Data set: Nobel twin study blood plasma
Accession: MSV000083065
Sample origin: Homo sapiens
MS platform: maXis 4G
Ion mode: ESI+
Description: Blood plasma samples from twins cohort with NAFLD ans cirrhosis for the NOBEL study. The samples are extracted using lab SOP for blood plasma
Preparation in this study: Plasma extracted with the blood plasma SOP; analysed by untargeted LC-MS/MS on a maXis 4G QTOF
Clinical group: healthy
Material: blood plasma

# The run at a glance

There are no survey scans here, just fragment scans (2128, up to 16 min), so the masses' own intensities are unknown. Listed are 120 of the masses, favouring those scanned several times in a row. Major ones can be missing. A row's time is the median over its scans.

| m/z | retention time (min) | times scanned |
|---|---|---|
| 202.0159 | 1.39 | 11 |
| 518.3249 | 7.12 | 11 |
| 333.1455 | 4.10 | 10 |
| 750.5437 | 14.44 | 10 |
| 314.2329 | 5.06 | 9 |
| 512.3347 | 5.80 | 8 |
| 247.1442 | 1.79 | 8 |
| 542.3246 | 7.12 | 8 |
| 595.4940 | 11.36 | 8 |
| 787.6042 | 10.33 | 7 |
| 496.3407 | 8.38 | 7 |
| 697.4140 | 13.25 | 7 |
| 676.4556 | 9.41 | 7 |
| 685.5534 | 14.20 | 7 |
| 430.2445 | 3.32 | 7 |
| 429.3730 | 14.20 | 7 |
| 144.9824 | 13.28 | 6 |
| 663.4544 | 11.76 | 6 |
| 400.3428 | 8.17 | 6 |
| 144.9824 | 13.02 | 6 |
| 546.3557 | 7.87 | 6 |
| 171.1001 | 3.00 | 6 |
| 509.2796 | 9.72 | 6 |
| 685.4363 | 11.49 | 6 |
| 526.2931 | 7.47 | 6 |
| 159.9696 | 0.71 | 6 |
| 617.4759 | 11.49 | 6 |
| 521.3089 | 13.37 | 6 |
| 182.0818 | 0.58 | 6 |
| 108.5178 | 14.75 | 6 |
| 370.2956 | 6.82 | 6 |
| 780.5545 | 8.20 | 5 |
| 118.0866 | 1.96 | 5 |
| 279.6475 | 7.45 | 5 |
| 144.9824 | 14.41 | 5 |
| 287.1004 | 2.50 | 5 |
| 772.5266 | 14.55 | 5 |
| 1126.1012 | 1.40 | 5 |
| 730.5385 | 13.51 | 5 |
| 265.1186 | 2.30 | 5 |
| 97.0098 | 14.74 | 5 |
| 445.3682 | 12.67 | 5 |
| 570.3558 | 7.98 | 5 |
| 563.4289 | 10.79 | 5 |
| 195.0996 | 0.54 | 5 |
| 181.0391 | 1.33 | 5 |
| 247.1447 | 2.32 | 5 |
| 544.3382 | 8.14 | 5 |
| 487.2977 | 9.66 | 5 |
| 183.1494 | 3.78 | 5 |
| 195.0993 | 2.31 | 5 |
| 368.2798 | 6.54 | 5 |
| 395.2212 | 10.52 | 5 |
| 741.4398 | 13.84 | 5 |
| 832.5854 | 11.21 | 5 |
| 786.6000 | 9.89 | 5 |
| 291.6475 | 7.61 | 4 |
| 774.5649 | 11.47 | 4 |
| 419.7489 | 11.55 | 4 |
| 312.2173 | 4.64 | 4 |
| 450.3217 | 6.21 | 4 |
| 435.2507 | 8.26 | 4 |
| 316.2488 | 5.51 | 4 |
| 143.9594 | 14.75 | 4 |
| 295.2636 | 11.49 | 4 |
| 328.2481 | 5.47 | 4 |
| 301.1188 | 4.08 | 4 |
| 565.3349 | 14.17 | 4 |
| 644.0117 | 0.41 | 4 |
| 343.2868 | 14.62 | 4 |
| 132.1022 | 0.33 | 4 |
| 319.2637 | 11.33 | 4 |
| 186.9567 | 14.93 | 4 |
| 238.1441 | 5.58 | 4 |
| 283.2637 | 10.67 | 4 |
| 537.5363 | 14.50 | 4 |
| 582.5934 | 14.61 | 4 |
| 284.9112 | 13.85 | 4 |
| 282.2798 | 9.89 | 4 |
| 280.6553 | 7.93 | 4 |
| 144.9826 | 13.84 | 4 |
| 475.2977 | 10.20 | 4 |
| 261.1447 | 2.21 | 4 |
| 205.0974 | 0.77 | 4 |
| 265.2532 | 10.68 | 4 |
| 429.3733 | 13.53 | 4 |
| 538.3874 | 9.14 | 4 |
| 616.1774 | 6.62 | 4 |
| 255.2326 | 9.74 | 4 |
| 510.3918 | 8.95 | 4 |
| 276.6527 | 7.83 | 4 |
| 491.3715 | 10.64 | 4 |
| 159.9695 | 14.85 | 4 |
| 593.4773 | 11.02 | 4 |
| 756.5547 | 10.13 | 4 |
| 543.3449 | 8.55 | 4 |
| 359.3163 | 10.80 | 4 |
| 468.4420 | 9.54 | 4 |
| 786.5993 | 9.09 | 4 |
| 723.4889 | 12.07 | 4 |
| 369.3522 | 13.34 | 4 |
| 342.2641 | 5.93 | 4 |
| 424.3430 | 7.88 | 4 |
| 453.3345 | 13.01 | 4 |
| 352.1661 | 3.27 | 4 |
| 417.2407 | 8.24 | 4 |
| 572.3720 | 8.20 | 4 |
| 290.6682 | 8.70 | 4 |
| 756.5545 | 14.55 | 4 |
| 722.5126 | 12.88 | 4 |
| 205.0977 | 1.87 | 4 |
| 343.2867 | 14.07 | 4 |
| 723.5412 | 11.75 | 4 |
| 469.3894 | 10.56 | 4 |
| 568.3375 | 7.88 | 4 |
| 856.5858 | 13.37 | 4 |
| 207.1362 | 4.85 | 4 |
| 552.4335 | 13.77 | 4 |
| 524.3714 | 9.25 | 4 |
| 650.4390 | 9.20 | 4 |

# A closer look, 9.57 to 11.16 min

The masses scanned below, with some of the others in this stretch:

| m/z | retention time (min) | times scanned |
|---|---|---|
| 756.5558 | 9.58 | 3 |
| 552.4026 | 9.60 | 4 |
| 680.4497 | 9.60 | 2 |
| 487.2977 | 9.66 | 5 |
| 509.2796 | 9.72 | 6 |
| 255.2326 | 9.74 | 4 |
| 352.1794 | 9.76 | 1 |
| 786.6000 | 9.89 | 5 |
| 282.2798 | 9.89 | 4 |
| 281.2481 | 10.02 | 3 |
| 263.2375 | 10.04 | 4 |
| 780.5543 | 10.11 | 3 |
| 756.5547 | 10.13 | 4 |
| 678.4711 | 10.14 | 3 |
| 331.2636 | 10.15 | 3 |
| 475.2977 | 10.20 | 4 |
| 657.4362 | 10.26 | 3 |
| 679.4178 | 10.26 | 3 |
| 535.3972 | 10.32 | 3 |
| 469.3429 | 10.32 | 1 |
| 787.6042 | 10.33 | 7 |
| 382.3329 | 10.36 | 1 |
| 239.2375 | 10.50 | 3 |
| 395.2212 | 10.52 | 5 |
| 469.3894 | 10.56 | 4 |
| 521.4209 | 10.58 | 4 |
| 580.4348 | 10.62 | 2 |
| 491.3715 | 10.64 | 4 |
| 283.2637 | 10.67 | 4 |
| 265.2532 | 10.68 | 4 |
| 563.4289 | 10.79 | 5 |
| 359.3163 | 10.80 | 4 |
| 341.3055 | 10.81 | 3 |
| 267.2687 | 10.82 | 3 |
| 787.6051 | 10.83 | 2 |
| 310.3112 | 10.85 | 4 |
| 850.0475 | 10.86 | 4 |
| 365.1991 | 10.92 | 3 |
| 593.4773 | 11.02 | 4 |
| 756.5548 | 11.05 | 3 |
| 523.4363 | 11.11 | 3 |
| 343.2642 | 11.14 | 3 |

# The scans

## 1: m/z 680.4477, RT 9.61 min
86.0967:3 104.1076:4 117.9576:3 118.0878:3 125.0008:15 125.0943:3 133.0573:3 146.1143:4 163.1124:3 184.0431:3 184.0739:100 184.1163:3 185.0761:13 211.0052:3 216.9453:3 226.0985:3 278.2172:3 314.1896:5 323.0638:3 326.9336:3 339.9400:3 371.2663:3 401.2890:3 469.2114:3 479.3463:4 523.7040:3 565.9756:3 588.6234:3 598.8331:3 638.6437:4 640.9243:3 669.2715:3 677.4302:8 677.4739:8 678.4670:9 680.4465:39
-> The ion is C34H67NO10P+. Confidence 0.92. Likely class: Glycerophospholipids. This scan alone may not settle the call.
Peak formulas, by exact mass: m/z 104.1076 C5H14NO+ | m/z 125.0008 C2H6O4P+ | m/z 184.0739 C5H15NO4P+ | m/z 680.4465 C34H67NO10P+ (precursor)

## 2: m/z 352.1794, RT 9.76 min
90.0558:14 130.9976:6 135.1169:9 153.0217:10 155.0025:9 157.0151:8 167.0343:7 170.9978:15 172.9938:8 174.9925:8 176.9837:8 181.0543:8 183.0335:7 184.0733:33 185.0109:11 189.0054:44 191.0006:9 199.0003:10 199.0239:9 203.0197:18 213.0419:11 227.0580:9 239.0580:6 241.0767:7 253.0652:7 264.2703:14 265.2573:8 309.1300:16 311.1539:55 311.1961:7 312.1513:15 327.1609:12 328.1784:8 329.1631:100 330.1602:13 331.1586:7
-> Low-mass fragments fit 135.1169 C10H15+, 90.0558 C3H8NO2+. No confident formula. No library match.

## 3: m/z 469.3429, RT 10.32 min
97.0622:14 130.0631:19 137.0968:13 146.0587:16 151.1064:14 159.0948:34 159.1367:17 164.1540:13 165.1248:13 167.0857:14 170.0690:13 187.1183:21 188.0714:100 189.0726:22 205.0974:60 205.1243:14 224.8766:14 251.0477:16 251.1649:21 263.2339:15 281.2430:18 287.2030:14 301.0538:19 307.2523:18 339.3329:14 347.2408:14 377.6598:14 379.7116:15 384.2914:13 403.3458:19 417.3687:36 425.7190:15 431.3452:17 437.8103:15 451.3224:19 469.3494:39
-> C29H45N2O3+; most likely C29H44N2O3 as [M+H]+. No structure assigned.

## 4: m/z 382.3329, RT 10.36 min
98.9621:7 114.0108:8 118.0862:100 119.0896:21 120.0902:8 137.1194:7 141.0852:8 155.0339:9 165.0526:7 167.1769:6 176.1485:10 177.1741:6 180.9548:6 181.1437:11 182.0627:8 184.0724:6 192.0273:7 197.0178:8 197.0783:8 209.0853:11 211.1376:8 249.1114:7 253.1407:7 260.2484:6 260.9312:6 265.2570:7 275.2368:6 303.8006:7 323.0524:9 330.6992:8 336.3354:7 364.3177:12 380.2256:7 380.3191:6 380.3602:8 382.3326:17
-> Tentative composition C23H44NO3+. Confidence 0.88.
Peak formulas, by exact mass: m/z 118.0862 C5H12NO2+ | m/z 382.3326 C23H44NO3+ (precursor)

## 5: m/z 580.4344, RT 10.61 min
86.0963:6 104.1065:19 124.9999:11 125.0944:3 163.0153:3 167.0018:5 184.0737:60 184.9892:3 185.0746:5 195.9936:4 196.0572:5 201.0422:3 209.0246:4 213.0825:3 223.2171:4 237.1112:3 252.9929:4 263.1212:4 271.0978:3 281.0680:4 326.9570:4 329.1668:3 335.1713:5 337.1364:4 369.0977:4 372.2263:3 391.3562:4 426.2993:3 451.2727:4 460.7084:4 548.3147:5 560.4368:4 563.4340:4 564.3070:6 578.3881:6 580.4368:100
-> lysophosphatidylcholine; LPC 22:0; C30H62NO7P; [M+H]+. Branching and the place of the chain on the backbone are not determined.
Peak formulas, by exact mass: m/z 86.0963 C5H12N+ | m/z 104.1065 C5H14NO+ | m/z 124.9999 C2H6O4P+ | m/z 163.0153 C5H8O4P+ | m/z 184.0737 C5H15NO4P+ | m/z 426.2993 C20H45NO6P+ | m/z 580.4368 C30H63NO7P+ (precursor)

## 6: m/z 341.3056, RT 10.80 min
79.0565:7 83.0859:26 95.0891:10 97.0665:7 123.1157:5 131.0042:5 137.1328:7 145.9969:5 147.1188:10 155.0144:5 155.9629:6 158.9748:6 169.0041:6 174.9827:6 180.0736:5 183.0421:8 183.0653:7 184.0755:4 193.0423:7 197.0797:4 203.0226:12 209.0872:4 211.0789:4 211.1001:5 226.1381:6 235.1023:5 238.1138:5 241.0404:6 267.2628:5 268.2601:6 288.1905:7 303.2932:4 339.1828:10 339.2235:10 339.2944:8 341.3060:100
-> Tentative composition C21H41O3+.

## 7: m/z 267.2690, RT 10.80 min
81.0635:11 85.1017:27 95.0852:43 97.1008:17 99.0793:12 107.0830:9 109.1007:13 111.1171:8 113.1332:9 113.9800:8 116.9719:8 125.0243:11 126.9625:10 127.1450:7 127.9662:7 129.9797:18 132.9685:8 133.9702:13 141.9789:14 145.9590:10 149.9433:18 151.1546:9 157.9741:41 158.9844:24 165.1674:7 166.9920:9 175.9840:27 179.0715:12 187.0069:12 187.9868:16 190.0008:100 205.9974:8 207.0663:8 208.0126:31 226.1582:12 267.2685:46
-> Tentative composition C18H35O+. Much of the strong signal is not assigned to this ion.

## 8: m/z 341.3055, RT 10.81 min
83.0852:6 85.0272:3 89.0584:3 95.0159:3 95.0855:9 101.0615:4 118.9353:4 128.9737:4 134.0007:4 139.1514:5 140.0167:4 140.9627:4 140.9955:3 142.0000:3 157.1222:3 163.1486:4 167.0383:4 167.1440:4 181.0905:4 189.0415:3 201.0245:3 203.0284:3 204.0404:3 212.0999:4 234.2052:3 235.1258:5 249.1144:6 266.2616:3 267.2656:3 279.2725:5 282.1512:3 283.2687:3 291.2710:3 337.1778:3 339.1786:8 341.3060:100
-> The ion is C21H41O3+.

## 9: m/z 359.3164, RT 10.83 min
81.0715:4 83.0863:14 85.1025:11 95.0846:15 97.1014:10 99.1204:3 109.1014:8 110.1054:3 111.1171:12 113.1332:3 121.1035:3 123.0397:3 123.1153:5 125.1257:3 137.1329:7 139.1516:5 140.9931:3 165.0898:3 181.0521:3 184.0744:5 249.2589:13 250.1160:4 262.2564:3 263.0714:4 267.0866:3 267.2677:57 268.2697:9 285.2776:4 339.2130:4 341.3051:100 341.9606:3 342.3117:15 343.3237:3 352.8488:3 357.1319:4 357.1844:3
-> Likely the lipid MG 18:0 (C21H42O4, [M+H]+). Confidence 0.75.
Peak formulas, by exact mass: m/z 83.0863 C6H11+ | m/z 97.1014 C7H13+ | m/z 109.1014 C8H13+ | m/z 111.1171 C8H15+ | m/z 137.1329 C10H17+ | m/z 249.2589 C18H33+ | m/z 267.2677 C18H35O+ (C3H8O3 lost) | m/z 341.3051 C21H41O3+ (H2O lost)

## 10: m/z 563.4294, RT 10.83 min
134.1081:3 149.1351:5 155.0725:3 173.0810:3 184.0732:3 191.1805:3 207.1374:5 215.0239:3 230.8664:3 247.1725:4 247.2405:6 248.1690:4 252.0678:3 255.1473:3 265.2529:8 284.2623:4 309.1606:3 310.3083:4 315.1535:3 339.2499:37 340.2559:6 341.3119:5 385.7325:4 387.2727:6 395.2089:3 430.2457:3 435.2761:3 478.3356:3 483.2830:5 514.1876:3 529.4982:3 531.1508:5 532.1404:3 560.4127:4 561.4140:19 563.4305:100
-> C32H60NaO6+; most likely C32H60O6 as [M+Na]+. No structure assigned. This scan alone may not settle the call. Confidence 0.72.
Peak formulas, by exact mass: m/z 173.0810 C8H13O4+ | m/z 191.1805 C14H23+ | m/z 207.1374 C13H19O2+ | m/z 265.2529 C18H33O+ | m/z 339.2499 C18H36NaO4+ | m/z 387.2727 C19H40NaO6+ | m/z 563.4305 C32H60NaO6+ (precursor)

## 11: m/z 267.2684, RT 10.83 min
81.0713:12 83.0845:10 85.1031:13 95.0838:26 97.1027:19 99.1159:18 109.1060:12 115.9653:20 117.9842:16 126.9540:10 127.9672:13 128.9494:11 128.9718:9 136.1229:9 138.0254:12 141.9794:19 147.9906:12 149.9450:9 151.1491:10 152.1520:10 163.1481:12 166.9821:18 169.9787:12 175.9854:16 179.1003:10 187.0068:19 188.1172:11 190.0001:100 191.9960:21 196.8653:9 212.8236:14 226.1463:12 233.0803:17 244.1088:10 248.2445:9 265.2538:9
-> Tentative composition C18H35O+. This scan alone may not settle the call. Much of the strong signal is not assigned to this ion.

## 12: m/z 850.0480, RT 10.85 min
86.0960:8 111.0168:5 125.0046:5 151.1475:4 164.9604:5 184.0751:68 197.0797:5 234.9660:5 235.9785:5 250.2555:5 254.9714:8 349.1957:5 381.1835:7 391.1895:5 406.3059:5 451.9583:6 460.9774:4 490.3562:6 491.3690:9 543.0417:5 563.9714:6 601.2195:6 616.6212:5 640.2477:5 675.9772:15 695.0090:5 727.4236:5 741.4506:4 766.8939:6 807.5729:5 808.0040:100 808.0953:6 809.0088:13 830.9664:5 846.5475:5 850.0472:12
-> Precursor loses C3H6 to 808.0040. Low-mass fragments fit 86.0960 C5H12N+. No confident formula. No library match.

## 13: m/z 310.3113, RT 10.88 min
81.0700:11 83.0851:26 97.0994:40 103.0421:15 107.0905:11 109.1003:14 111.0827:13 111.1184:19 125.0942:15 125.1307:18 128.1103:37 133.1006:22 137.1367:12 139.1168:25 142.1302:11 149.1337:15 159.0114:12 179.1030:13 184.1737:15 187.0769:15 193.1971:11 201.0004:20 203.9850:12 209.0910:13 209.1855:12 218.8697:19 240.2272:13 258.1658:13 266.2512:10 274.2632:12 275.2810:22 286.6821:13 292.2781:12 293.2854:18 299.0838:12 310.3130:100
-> Precursor loses NH3 to 293.2854. Low-mass fragments fit 83.0851 C6H11+, 81.0700 C6H9+. No confident formula. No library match.

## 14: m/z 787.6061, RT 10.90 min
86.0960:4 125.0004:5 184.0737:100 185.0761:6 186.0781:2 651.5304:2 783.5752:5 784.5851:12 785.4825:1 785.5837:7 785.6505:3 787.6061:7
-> The ion is C44H85NO8P+. Confidence 0.95. Likely class: Glycerophospholipids. What was isolated is the M+1 isotope of that ion.

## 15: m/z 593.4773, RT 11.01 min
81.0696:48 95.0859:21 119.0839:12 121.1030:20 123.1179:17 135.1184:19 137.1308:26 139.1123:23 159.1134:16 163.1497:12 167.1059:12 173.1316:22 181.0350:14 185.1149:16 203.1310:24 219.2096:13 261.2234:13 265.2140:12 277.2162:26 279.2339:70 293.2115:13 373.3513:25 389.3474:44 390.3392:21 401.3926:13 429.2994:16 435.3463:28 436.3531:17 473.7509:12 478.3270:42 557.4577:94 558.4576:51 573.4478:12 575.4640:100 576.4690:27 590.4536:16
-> Tentative composition C36H65O6+.

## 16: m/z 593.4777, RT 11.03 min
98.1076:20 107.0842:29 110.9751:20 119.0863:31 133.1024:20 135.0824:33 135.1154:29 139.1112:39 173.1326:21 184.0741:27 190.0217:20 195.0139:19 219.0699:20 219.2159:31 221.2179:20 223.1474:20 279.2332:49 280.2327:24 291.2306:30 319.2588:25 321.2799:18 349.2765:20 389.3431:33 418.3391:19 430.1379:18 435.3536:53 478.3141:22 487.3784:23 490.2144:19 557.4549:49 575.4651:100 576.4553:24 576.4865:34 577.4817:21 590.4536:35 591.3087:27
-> Tentative composition C36H65O6+.

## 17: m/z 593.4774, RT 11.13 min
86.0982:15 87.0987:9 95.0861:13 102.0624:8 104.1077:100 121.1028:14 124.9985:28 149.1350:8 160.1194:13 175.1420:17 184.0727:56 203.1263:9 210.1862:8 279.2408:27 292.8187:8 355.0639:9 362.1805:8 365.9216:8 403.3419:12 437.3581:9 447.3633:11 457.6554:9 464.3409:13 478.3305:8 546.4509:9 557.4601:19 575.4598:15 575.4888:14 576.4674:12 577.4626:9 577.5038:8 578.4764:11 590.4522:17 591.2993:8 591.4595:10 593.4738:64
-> Low-mass fragments fit 104.1077 C5H14NO+, 95.0861 C7H11+. Possible markers: 104.1077 (choline). No confident formula. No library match.

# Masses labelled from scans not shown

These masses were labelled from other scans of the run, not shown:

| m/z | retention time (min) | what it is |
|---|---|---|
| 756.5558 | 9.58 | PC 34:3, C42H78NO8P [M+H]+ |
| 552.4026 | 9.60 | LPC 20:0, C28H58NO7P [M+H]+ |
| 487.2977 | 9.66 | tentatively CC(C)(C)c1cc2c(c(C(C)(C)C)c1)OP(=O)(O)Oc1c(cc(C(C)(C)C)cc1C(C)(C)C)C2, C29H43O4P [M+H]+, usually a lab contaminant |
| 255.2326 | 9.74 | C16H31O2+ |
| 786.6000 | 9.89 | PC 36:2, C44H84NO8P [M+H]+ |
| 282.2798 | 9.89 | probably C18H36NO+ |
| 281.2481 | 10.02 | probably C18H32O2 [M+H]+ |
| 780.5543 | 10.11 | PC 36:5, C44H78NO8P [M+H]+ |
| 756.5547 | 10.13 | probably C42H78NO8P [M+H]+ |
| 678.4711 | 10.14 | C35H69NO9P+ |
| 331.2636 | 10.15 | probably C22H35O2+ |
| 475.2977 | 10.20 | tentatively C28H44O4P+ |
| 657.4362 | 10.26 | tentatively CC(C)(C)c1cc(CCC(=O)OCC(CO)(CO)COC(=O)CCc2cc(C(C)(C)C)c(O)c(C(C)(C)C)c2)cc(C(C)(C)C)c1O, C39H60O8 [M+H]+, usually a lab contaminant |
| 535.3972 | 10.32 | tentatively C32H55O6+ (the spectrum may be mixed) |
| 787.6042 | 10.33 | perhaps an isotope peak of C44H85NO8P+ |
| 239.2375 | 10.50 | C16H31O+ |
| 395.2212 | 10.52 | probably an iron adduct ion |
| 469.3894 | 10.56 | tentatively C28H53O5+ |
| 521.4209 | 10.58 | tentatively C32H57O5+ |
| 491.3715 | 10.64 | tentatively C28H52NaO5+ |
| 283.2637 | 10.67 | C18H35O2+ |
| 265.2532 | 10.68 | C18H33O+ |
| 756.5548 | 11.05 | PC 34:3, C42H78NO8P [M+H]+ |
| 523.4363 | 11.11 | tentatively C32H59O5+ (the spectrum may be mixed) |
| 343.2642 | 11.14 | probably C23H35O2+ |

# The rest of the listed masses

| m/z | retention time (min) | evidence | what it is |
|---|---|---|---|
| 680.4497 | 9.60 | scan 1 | probably C34H67NO10P+ |
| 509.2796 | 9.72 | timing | probably [M+Na]+ of the molecule that gives 487.2977 (C29H43O4P), usually a lab contaminant |
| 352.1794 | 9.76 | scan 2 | unlabelled |
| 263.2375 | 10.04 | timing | probably [M+H-H2O]+ of the molecule that gives 281.2481 (C18H32O2) |
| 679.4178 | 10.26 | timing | probably [M+Na]+ of the molecule that gives 657.4362 (C39H60O8), usually a lab contaminant |
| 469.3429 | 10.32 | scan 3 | probably C29H44N2O3 [M+H]+ |
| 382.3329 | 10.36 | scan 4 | tentatively C23H44NO3+ |
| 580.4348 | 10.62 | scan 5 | LPC 22:0, C30H62NO7P [M+H]+ |
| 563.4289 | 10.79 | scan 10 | probably C32H60O6 [M+Na]+ |
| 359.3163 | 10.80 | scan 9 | likely MG 18:0, C21H42O4 [M+H]+ |
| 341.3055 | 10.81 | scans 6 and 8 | tentatively C21H41O3+ |
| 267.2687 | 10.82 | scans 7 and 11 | tentatively C18H35O+ (the spectrum may be mixed) |
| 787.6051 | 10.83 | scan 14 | perhaps an isotope peak of C44H85NO8P+ |
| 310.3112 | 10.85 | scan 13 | unlabelled |
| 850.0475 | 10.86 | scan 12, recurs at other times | unlabelled (perhaps background, or a peak's tail) |
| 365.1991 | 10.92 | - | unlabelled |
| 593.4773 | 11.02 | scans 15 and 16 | tentatively C36H65O6+ |

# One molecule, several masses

- At 9.66 min, 2 masses probably come from one molecule, tentatively CC(C)(C)c1cc2c(c(C(C)(C)C)c1)OP(=O)(O)Oc1c(cc(C(C)(C)C)cc1C(C)(C)C)C2 (C29H43O4P), usually a lab contaminant: 487.2977 [M+H]+ and 509.2796 [M+Na]+.
- At 10.02 min, 2 masses probably come from one molecule, C18H32O2: 281.2481 [M+H]+ and 263.2375 [M+H-H2O]+.
- At 10.26 min, 2 masses probably come from one molecule, tentatively CC(C)(C)c1cc(CCC(=O)OCC(CO)(CO)COC(=O)CCc2cc(C(C)(C)C)c(O)c(C(C)(C)C)c2)cc(C(C)(C)C)c1O (C39H60O8), usually a lab contaminant: 657.4362 [M+H]+ and 679.4178 [M+Na]+.